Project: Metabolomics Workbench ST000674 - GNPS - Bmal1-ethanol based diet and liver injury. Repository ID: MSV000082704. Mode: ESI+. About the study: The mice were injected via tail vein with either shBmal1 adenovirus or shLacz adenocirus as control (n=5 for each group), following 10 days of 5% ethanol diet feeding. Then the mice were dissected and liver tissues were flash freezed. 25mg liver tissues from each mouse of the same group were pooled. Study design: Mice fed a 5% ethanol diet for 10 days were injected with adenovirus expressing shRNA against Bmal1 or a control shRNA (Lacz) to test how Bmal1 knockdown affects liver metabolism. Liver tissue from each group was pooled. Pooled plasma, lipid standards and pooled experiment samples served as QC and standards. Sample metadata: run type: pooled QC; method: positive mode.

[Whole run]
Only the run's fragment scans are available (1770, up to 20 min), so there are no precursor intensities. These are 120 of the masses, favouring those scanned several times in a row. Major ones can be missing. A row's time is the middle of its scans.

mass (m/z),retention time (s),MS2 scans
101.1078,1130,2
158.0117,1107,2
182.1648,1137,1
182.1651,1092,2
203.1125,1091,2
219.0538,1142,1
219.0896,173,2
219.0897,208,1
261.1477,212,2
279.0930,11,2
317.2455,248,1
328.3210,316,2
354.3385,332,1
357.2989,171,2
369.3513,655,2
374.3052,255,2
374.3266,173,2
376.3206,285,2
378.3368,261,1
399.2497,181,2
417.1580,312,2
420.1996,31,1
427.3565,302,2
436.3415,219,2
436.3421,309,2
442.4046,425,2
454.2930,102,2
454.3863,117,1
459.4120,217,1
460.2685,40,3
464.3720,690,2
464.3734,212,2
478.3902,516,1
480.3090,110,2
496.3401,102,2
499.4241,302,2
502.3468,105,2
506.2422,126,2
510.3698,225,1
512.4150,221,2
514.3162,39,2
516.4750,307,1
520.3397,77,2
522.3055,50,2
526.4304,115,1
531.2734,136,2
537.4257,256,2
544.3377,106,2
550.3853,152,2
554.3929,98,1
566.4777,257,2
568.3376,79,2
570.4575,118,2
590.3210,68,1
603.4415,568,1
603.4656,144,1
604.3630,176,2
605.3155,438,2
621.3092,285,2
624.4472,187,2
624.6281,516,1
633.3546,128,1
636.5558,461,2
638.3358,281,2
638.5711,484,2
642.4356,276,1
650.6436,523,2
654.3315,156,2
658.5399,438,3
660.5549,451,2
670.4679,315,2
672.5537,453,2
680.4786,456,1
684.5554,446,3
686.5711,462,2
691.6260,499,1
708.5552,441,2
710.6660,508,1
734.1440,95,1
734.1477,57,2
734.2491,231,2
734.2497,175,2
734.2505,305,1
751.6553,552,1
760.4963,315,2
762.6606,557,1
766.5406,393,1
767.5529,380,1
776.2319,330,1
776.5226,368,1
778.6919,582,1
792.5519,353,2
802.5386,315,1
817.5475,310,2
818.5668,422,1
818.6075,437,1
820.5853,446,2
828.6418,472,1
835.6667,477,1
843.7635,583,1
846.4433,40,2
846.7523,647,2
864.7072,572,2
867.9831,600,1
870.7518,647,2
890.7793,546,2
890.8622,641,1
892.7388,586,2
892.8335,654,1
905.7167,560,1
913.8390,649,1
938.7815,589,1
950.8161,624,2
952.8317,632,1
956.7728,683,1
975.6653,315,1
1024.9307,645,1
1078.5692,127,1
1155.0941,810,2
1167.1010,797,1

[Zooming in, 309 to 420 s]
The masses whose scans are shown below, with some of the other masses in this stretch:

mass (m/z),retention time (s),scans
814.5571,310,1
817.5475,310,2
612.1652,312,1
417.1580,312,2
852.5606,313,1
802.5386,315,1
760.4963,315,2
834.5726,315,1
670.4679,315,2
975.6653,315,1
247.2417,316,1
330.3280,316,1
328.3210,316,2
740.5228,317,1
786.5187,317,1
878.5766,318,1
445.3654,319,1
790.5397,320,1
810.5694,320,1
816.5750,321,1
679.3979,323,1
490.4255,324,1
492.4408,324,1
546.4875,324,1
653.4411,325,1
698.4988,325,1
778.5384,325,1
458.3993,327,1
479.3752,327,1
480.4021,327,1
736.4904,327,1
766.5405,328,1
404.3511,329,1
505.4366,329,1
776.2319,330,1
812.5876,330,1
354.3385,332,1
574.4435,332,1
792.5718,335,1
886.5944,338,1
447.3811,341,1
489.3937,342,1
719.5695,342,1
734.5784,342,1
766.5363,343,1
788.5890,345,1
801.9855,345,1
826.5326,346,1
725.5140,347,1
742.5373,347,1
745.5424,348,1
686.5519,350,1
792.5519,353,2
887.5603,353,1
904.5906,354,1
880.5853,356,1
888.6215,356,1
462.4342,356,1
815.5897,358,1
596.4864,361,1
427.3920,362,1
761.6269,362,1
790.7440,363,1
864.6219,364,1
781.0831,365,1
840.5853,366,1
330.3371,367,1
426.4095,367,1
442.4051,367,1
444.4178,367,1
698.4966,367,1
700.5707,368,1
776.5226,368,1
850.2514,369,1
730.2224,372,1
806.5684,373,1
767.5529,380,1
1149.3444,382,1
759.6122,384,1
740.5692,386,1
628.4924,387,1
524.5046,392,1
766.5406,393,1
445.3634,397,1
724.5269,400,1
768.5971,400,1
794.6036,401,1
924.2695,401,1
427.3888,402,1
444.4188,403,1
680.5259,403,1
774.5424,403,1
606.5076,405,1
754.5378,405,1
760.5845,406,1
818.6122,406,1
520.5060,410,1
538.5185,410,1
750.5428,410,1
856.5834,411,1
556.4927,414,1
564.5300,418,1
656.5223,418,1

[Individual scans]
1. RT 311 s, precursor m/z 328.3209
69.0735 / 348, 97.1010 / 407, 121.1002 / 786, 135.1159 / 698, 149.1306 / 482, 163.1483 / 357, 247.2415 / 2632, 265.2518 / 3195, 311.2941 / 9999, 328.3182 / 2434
Likely the lipid FA 18:1 ethyl ester (C20H38O2, [M+NH4]+).
Peak formulas, by exact mass:
  m/z 328.3182 C20H42NO2+ precursor
  m/z 311.2941 C20H39O2+ (NH3 lost)
  m/z 265.2518 C18H33O+
  m/z 247.2415 C18H31+
  m/z 97.1010 C7H13+

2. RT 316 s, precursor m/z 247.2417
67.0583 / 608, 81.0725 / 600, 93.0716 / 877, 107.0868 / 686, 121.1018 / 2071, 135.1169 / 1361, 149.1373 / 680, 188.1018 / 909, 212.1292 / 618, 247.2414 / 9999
Ion formula C18H31+; adduct and structure open. This scan alone may not settle the call.

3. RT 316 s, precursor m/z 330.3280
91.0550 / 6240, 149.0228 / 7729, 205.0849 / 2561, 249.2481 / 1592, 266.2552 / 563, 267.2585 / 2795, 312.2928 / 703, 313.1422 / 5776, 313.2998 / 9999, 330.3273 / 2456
Ion formula probably C20H42NO2+. The selected precursor is its M+2 isotope peak.

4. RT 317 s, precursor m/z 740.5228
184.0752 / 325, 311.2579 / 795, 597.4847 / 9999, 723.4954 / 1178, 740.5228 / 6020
Likely formula C41H71O8P ([M+NH4]+, ion C41H75NO8P+).
Ranked candidates for C41H71O8P [M+NH4]+:
  CCCCCC=CCC=CCC=CCC=CCCCC(=O)OC(COC(=O)CCCCCCCC=CCCCCCC)COP(=O)(O)OCC (in silico) 11%
  CCC=CCC=CCC=CCC=CCCCCC(=O)OC(COC(=O)CCCCCCCC=CCCCCCCCC)COP(=O)(O)OCC 7%
  not listed 82%
Peak formulas, by exact mass:
  m/z 740.5228 C41H75NO8P+ precursor
  m/z 723.4954 C41H72O8P+ (NH3 lost)
  m/z 311.2579 C19H35O3+

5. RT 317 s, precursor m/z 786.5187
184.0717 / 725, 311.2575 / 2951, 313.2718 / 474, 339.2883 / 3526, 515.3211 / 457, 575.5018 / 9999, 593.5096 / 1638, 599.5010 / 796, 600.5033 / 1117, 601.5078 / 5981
Tentatively the lipid PS 36:4 (C42H74NO10P, [M+H]+). The selected precursor is its M+2 isotope peak.

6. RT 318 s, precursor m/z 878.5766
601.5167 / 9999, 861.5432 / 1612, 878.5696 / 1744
Likely formula C45H81O13P ([M+NH4]+, ion C45H85NO13P+). Likely class: Glycerophospholipids.
Peak formulas, by exact mass:
  m/z 878.5696 C45H85NO13P+ precursor
  m/z 601.5167 C39H69O4+

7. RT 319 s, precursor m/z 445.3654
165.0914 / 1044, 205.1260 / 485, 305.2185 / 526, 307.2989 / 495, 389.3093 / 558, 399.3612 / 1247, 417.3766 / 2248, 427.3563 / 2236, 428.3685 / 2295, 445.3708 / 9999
Ion formula probably C29H49O3+. The call may need more than this one scan.

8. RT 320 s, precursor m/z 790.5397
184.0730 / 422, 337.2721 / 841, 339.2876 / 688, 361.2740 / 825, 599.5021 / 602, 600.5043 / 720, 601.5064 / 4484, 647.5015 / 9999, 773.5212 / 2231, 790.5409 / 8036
Ion formula probably C45H77NO8P+.
Peak formulas, by exact mass:
  m/z 790.5409 C45H77NO8P+ precursor
  m/z 599.5021 C39H67O4+
  m/z 361.2740 C23H37O3+
  m/z 339.2876 C21H39O3+
  m/z 337.2721 C21H37O3+
  m/z 184.0730 C5H15NO4P+

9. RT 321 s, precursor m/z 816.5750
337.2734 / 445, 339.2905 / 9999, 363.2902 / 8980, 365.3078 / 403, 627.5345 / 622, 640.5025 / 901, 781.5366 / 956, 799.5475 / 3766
Likely formula C44H79O10P ([M+NH4]+, ion C44H83NO10P+). Likely class: Glycerophospholipids.
Peak formulas, by exact mass:
  m/z 799.5475 C44H80O10P+ (NH3 lost)
  m/z 781.5366 C44H78O9P+ (H2O + NH3 lost)
  m/z 627.5345 C41H71O4+
  m/z 363.2902 C23H39O3+
  m/z 339.2905 C21H39O3+
  m/z 337.2734 C21H37O3+

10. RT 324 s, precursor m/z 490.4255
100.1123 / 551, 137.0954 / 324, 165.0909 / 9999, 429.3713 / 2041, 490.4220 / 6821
Ranked ion formulas (unconfirmed): C31H56NO3+, score 0.87. Assuming C31H56NO3+: assigned ions: 429.3713 C29H49O2+, 165.0909 C10H13O2+, 100.1123 C6H14N+. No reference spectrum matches.

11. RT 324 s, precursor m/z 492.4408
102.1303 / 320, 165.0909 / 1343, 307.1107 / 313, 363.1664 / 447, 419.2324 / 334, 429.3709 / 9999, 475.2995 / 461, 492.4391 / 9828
Ranked ion formulas (unconfirmed): C31H58NO3+, score 0.71. Assuming C31H58NO3+: assigned ions: 429.3709 C29H49O2+, 165.0909 C10H13O2+. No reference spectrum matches.

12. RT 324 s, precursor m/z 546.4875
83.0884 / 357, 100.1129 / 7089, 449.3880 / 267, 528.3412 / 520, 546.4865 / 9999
Low-mass fragments fit 100.1129 C6H14N+. Ranked ion formulas (unconfirmed): C35H64NO3+, score 0.59. If right, neutral C35H63NO3, [M+H]+. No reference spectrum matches.

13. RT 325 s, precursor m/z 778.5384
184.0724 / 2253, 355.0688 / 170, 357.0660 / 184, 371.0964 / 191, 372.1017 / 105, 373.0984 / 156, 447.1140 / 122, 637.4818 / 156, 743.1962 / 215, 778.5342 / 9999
PC 36:6, C44H76NO8P, [M+H]+; phosphatidylcholine by its class-specific fragments.
Peak formulas, by exact mass:
  m/z 778.5342 C44H77NO8P+ precursor
  m/z 184.0724 C5H15NO4P+

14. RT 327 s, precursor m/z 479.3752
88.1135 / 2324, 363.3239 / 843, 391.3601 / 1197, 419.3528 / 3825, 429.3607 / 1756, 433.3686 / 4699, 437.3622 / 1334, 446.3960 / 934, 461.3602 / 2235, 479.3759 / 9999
Ion formula C29H51O5+; adduct and structure open.
Peak formulas, by exact mass:
  m/z 479.3759 C29H51O5+ precursor
  m/z 461.3602 C29H49O4+ (H2O lost)
  m/z 437.3622 C27H49O4+ (C2H2O lost)
  m/z 433.3686 C28H49O3+ (CH2O2 lost)
  m/z 429.3607 C25H49O5+ (C4H2 lost)
  m/z 419.3528 C27H47O3+ (C2H4O2 lost)
  m/z 391.3601 C26H47O2+ (C3H4O3 lost)
  m/z 363.3239 C24H43O2+

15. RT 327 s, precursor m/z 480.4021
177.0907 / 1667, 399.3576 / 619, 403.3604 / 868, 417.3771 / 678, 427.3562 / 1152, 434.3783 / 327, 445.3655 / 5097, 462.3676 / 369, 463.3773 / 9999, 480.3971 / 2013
Likely formula C29H50O4 ([M+NH4]+, ion C29H54NO4+).
Ranked candidates for C29H50O4 [M+NH4]+:
  CC1=C(CCC(C)(O)CCCC(C)CCCC(C)CCCC(C)C)C(=O)C2(C)OC2(C)C1=O 16%
  Alpha-Tocospiro A, CC(=O)C1(O)C(C)=C(C)C(=O)C12CCC(C)(CCCC(C)CCCC(C)CCCC(C)C)O2 15%
  CC1=C(C)C(=O)C2(CCC(C)(O)CCCC(C)CCCC(C)CCCC(C)C)OC2(C)C1=O 10%
  CC1=C2CCC(C)(CCCC(C)CCCC(C)CCCC(C)C)OC23OC3(C)C(C)(O)C1=O 7%
  CC(=O)C12OC(C)(CCCC(C)CCCC(C)CCCC(C)C)CCC1(O)C(=O)C(C)=C2C 5%
  not listed 47%
Peak formulas, by exact mass:
  m/z 463.3773 C29H51O4+ (NH3 lost)
  m/z 445.3655 C29H49O3+ (H2O + NH3 lost)
  m/z 427.3562 C29H47O2+ (2 H2O + NH3 lost)
  m/z 177.0907 C11H13O2+

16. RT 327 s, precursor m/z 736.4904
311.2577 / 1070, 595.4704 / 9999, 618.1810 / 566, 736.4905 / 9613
[M+H]+ of PE 36:6, C41H70NO8P (rule-based lipid annotation).
Peak formulas, by exact mass:
  m/z 736.4905 C41H71NO8P+ precursor
  m/z 311.2577 C19H35O3+

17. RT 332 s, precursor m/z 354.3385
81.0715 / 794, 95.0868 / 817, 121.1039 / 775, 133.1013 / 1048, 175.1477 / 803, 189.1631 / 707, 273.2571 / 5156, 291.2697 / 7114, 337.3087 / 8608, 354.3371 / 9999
Tentatively the lipid FA 20:2 ethyl ester (C22H40O2, [M+NH4]+).
Peak formulas, by exact mass:
  m/z 354.3371 C22H44NO2+ precursor
  m/z 337.3087 C22H41O2+ (NH3 lost)
  m/z 291.2697 C20H35O+
  m/z 273.2571 C20H33+
  m/z 189.1631 C14H21+
  m/z 175.1477 C13H19+
  m/z 133.1013 C10H13+

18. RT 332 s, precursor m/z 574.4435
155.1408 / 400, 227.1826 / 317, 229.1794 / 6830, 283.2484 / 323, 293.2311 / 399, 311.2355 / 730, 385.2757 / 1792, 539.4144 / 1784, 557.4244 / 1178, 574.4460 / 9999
diacylglycerol; DG 10:0_22:6; C35H56O5; [M+NH4]+.
Peak formulas, by exact mass:
  m/z 574.4460 C35H60NO5+ precursor
  m/z 557.4244 C35H57O5+ (NH3 lost)
  m/z 385.2757 C25H37O3+
  m/z 311.2355 C22H31O+
  m/z 293.2311 C15H33O5+
  m/z 229.1794 C13H25O3+

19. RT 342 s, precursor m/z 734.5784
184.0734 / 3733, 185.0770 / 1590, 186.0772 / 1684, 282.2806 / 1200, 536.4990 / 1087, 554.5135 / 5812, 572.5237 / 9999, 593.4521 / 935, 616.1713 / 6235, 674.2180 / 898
Losses from the precursor: C6H10O5 to 572.5237, C6H12O6 to 554.5135. No formula scored well. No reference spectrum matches.

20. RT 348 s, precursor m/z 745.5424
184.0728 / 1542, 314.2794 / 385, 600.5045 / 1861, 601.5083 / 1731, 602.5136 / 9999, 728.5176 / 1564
Losses from the precursor: NH3 to 728.5176. No formula scored well. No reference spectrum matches.

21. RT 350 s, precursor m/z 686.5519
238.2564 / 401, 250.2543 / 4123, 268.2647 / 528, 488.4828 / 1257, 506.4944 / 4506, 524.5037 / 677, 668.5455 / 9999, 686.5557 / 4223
Tentatively the lipid HexCer 33:1;O2 (C39H75NO8, [M+H]+).
Peak formulas, by exact mass:
  m/z 686.5557 C39H76NO8+ precursor
  m/z 668.5455 C39H74NO7+ (H2O lost)
  m/z 524.5037 C33H66NO3+
  m/z 506.4944 C33H64NO2+
  m/z 488.4828 C33H62NO+
  m/z 268.2647 C17H34NO+
  m/z 250.2543 C17H32N+

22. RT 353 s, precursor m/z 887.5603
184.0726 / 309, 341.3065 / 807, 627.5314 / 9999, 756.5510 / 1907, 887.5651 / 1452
Tentatively the lipid PI 38:4 (C47H83O13P, [M+H]+).
Peak formulas, by exact mass:
  m/z 887.5651 C47H84O13P+ precursor
  m/z 341.3065 C21H41O3+

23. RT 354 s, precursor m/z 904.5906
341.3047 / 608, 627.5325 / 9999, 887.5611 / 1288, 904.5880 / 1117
Appears at about the same time as scan 22, and together they fit one molecule, C47H83O13P, as [M+H]+ there and [M+NH4]+ here. The ion is then C47H87NO13P+.
Peak formulas, by exact mass:
  m/z 904.5880 C47H87NO13P+ precursor
  m/z 887.5611 C47H84O13P+ (NH3 lost)
  m/z 627.5325 C41H71O4+
  m/z 341.3047 C21H41O3+

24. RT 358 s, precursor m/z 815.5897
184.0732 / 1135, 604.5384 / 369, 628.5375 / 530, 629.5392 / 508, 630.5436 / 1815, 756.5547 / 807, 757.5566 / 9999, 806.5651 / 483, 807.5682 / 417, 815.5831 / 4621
Ion formula probably C44H84N2O9P+.

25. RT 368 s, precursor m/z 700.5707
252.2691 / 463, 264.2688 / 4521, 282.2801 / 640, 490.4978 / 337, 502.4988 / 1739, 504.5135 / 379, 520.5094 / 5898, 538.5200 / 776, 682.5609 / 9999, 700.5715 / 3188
The fragments point to hexosylceramide: HexCer 18:1;O2/16:0, C40H77NO8, [M+H]+.
Peak formulas, by exact mass:
  m/z 700.5715 C40H78NO8+ precursor
  m/z 682.5609 C40H76NO7+ (H2O lost)
  m/z 538.5200 C34H68NO3+
  m/z 520.5094 C34H66NO2+
  m/z 502.4988 C34H64NO+
  m/z 282.2801 C18H36NO+
  m/z 264.2688 C18H34N+
  m/z 252.2691 C17H34N+

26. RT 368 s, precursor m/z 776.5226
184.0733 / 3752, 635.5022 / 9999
Ion formula C44H75NO8P+; adduct and structure open.

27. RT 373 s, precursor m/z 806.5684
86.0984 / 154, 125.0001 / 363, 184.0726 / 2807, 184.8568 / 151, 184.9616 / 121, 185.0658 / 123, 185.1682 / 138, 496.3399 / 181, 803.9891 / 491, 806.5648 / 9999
phosphatidylcholine; PC 38:6; C46H80NO8P; [M+H]+.
Peak formulas, by exact mass:
  m/z 806.5648 C46H81NO8P+ precursor
  m/z 184.0726 C5H15NO4P+
  m/z 125.0001 C2H6O4P+

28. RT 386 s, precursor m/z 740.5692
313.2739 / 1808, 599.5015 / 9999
Ranked ion formulas (unconfirmed): C42H78NO9+, score 0.32. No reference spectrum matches.

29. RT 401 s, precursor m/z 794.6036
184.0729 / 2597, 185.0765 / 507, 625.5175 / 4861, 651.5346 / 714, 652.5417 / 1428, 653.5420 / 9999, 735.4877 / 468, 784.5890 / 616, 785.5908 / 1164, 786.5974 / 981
Tentatively the lipid PC O-38:5 (C46H84NO7P, [M+H]+). This scan alone may not settle the call.
Peak formulas, by exact mass:
  m/z 652.5417 C39H75NO4P+
  m/z 184.0729 C5H15NO4P+

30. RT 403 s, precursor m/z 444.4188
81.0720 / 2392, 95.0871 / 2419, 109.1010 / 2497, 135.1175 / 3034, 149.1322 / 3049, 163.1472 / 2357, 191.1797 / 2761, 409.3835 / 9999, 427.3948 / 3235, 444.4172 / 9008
Likely formula C30H50O ([M+NH4]+, ion C30H54NO+). Likely class: Prenol lipids.
Peak formulas, by exact mass:
  m/z 444.4172 C30H54NO+ precursor
  m/z 427.3948 C30H51O+ (NH3 lost)
  m/z 409.3835 C30H49+ (H2O + NH3 lost)
  m/z 191.1797 C14H23+
  m/z 163.1472 C12H19+
  m/z 149.1322 C11H17+
  m/z 135.1175 C10H15+
  m/z 109.1010 C8H13+

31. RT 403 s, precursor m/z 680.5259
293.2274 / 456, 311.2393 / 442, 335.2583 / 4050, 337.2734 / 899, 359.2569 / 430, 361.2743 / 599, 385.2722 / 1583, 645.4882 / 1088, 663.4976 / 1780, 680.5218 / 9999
diacylglycerol; DG 18:3_22:6; C43H66O5; [M+NH4]+.
Peak formulas, by exact mass:
  m/z 680.5218 C43H70NO5+ precursor
  m/z 663.4976 C43H67O5+ (NH3 lost)
  m/z 645.4882 C43H65O4+ (H2O + NH3 lost)
  m/z 385.2722 C25H37O3+
  m/z 361.2743 C23H37O3+
  m/z 359.2569 C23H35O3+
  m/z 337.2734 C21H37O3+
  m/z 335.2583 C21H35O3+
  m/z 311.2393 C22H31O+
  m/z 293.2274 C22H29+

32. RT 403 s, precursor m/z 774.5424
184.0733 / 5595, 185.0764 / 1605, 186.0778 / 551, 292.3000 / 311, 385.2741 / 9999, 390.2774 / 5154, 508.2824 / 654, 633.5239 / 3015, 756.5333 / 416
Ion formula C45H77NO7P+; adduct and structure open. Likely class: Glycerophospholipids.
Peak formulas, by exact mass:
  m/z 756.5333 C45H75NO6P+ (H2O lost)
  m/z 633.5239 C43H69O3+
  m/z 508.2824 C27H43NO6P+
  m/z 184.0733 C5H15NO4P+

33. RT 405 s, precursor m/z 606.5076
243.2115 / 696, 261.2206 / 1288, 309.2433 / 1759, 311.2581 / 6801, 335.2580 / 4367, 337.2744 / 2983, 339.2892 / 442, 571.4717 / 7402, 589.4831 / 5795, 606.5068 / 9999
Fragments are those of a diacylglycerol. Mass fits DG 34:4, C37H64O5, as [M+NH4]+.
Peak formulas, by exact mass:
  m/z 606.5068 C37H68NO5+ precursor
  m/z 589.4831 C37H65O5+ (NH3 lost)
  m/z 571.4717 C37H63O4+ (H2O + NH3 lost)
  m/z 339.2892 C21H39O3+
  m/z 337.2744 C21H37O3+
  m/z 335.2580 C21H35O3+
  m/z 311.2581 C19H35O3+
  m/z 309.2433 C19H33O3+
  m/z 261.2206 C18H29O+
  m/z 243.2115 C18H27+

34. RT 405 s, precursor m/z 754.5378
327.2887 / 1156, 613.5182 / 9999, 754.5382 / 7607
Ion formula C42H77NO8P+; adduct and structure open. Likely class: Glycerophospholipids.
Peak formulas, by exact mass:
  m/z 754.5382 C42H77NO8P+ precursor
  m/z 613.5182 C40H69O4+
  m/z 327.2887 C20H39O3+

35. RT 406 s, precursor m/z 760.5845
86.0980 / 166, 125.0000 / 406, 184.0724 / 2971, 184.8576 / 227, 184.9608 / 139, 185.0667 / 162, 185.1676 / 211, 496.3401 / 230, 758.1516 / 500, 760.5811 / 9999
Fragments are those of a phosphatidylcholine. Mass fits PC 34:1, C42H82NO8P, as [M+H]+.
Peak formulas, by exact mass:
  m/z 760.5811 C42H83NO8P+ precursor
  m/z 496.3401 C24H51NO7P+
  m/z 184.0724 C5H15NO4P+
  m/z 125.0000 C2H6O4P+

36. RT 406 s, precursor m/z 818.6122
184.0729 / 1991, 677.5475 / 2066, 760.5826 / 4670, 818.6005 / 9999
Tentatively the lipid PC O-40:7 (C48H84NO7P, [M+H]+).
Peak formulas, by exact mass:
  m/z 818.6005 C48H85NO7P+ precursor
  m/z 760.5826 C46H81O6P+•
  m/z 184.0729 C5H15NO4P+

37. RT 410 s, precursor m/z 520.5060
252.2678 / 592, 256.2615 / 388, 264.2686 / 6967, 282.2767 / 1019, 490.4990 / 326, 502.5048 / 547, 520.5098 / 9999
Ion formula C34H66NO2+; adduct and structure open. Likely class: Sphingolipids.
Peak formulas, by exact mass:
  m/z 520.5098 C34H66NO2+ precursor
  m/z 490.4990 C33H64NO+ (CH2O lost)
  m/z 264.2686 C18H34N+
  m/z 252.2678 C17H34N+

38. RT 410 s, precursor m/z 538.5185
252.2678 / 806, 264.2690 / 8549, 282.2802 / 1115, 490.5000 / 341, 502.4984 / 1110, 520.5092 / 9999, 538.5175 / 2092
[M+H]+ of Cer 18:1;O2/16:0, C34H67NO3 (rule-based lipid annotation).
Peak formulas, by exact mass:
  m/z 538.5175 C34H68NO3+ precursor
  m/z 520.5092 C34H66NO2+ (H2O lost)
  m/z 502.4984 C34H64NO+ (2 H2O lost)
  m/z 282.2802 C18H36NO+
  m/z 264.2690 C18H34N+
  m/z 252.2678 C17H34N+

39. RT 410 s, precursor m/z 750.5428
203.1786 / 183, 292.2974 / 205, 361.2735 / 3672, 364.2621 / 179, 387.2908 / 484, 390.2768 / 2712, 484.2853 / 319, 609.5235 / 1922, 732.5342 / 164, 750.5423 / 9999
Likely formula C43H76NO7P ([M+H]+, ion C43H77NO7P+). Likely class: Glycerophospholipids.
Peak formulas, by exact mass:
  m/z 750.5423 C43H77NO7P+ precursor
  m/z 732.5342 C43H75NO6P+ (H2O lost)
  m/z 484.2853 C25H43NO6P+
  m/z 390.2768 C20H41NO4P+
  m/z 387.2908 C25H39O3+
  m/z 361.2735 C23H37O3+
  m/z 203.1786 C15H23+

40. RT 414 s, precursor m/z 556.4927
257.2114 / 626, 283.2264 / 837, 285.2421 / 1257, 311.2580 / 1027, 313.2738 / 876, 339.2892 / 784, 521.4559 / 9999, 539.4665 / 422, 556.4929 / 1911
Likely formula C33H62O5 ([M+NH4]+, ion C33H66NO5+). Likely class: Glycerolipids.
Peak formulas, by exact mass:
  m/z 556.4929 C33H66NO5+ precursor
  m/z 539.4665 C33H63O5+ (NH3 lost)
  m/z 521.4559 C33H61O4+ (H2O + NH3 lost)
  m/z 339.2892 C21H39O3+
  m/z 313.2738 C19H37O3+
  m/z 311.2580 C19H35O3+
  m/z 285.2421 C17H33O3+
  m/z 283.2264 C17H31O3+
  m/z 257.2114 C15H29O3+

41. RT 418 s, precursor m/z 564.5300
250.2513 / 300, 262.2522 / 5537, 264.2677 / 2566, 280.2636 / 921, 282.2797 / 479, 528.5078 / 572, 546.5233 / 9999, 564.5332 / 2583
Tentatively the lipid Cer 36:2;O2 (C36H69NO3, [M+H]+).
Peak formulas, by exact mass:
  m/z 564.5332 C36H70NO3+ precursor
  m/z 546.5233 C36H68NO2+ (H2O lost)
  m/z 282.2797 C18H36NO+
  m/z 280.2636 C18H34NO+
  m/z 264.2677 C18H34N+
  m/z 262.2522 C18H32N+

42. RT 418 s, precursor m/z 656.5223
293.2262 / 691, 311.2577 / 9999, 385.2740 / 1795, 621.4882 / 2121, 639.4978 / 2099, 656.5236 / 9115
Level 3: DG 16:1_22:6 | C41H66O5 | [M+NH4]+.
Peak formulas, by exact mass:
  m/z 656.5236 C41H70NO5+ precursor
  m/z 639.4978 C41H67O5+ (NH3 lost)
  m/z 621.4882 C41H65O4+ (H2O + NH3 lost)
  m/z 385.2740 C25H37O3+
  m/z 311.2577 C19H35O3+
  m/z 293.2262 C22H29+

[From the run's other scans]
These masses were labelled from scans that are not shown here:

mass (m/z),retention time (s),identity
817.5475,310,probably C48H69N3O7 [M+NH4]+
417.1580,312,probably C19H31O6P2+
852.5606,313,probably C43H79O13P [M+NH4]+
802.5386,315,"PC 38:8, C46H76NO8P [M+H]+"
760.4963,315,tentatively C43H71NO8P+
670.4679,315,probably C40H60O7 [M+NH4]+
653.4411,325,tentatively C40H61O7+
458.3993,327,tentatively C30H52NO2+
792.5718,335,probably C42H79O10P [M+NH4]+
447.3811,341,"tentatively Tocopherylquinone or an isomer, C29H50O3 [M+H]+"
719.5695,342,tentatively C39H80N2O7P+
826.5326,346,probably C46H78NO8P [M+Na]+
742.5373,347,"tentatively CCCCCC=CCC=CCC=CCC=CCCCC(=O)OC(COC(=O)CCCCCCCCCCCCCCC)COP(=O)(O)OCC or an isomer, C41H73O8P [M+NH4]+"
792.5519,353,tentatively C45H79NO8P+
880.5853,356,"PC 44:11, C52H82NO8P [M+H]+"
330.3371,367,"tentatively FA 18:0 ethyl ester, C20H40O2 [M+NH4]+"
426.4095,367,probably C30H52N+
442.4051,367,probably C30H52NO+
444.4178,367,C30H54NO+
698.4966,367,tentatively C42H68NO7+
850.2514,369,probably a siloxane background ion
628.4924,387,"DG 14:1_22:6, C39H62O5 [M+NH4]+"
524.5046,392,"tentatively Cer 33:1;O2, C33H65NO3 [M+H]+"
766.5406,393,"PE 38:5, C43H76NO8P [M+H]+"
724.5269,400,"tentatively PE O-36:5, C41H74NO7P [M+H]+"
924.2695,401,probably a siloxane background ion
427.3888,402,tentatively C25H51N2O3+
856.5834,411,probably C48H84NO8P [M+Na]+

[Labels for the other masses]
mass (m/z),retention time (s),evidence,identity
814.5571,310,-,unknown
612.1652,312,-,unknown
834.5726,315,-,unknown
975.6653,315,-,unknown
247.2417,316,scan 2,probably C18H31+
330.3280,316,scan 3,perhaps an isotope peak of C20H42NO2+
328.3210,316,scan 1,"likely FA 18:1 ethyl ester, C20H38O2 [M+NH4]+"
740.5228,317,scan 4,probably C41H71O8P [M+NH4]+
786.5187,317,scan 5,perhaps an isotope peak of C42H75NO10P+
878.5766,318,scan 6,probably C45H81O13P [M+NH4]+
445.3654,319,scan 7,tentatively C29H49O3+
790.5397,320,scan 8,tentatively C45H77NO8P+
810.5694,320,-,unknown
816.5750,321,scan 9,probably C44H79O10P [M+NH4]+
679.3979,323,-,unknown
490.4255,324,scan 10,unknown
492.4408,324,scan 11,unknown
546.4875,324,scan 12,unknown
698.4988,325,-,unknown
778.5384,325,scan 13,"PC 36:6, C44H76NO8P [M+H]+"
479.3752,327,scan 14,C29H51O5+
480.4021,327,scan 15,probably C29H50O4 [M+NH4]+
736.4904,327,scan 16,"PE 36:6, C41H70NO8P [M+H]+"
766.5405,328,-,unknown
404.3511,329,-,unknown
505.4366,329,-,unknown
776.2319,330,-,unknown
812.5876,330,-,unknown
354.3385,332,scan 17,"tentatively FA 20:2 ethyl ester, C22H40O2 [M+NH4]+"
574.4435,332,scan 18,"DG 10:0_22:6, C35H56O5 [M+NH4]+"
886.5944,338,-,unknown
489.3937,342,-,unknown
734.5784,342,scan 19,unknown
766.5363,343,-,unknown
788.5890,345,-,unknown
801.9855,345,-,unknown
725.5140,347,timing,probably [M+H]+ of the molecule that gives 742.5373 (C41H73O8P)
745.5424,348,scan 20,unknown
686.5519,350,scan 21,"tentatively HexCer 33:1;O2, C39H75NO8 [M+H]+"
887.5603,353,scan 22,"tentatively PI 38:4, C47H83O13P [M+H]+"
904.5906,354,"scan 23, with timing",probably [M+NH4]+ of the molecule that gives 887.5603 (tentatively PI 38:4)
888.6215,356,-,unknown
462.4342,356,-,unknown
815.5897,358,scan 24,tentatively C44H84N2O9P+
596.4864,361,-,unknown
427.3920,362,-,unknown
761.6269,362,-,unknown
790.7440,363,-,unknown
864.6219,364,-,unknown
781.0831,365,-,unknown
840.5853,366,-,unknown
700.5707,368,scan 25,"HexCer 18:1;O2/16:0, C40H77NO8 [M+H]+"
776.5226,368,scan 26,probably C44H75NO8P+
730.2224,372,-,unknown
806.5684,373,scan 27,"PC 38:6, C46H80NO8P [M+H]+"
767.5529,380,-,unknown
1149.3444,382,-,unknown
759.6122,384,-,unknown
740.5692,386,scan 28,unknown
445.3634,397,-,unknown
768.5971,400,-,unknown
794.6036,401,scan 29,"tentatively PC O-38:5, C46H84NO7P [M+H]+"
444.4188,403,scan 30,probably C30H50O [M+NH4]+
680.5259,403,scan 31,"DG 18:3_22:6, C43H66O5 [M+NH4]+"
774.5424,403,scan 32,C45H77NO7P+
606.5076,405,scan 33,"DG 34:4, C37H64O5 [M+NH4]+"
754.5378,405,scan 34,C42H77NO8P+
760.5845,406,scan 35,"PC 34:1, C42H82NO8P [M+H]+"
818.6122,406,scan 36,"tentatively PC O-40:7, C48H84NO7P [M+H]+"
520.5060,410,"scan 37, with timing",probably [M+H-H2O]+ of the molecule that gives 538.5185 (Cer 18:1;O2/16:0)
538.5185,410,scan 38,"Cer 18:1;O2/16:0, C34H67NO3 [M+H]+"
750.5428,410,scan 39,probably C43H76NO7P [M+H]+
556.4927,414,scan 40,probably C33H62O5 [M+NH4]+
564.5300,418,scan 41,"tentatively Cer 36:2;O2, C36H69NO3 [M+H]+"
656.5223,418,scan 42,"DG 16:1_22:6, C41H66O5 [M+NH4]+"

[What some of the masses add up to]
- At 347 s, 2 masses probably come from one molecule, tentatively CCCCCC=CCC=CCC=CCC=CCCCC(=O)OC(COC(=O)CCCCCCCCCCCCCCC)COP(=O)(O)OCC or an isomer (C41H73O8P): 742.5373 [M+NH4]+ and 725.5140 [M+H]+.
- At 353 s, 2 masses probably come from one molecule, tentatively PI 38:4 (C47H83O13P): 887.5603 [M+H]+ and 904.5906 [M+NH4]+.
- At 410 s, 2 masses probably come from one molecule, Cer 18:1;O2/16:0 (C34H67NO3): 538.5185 [M+H]+ and 520.5060 [M+H-H2O]+.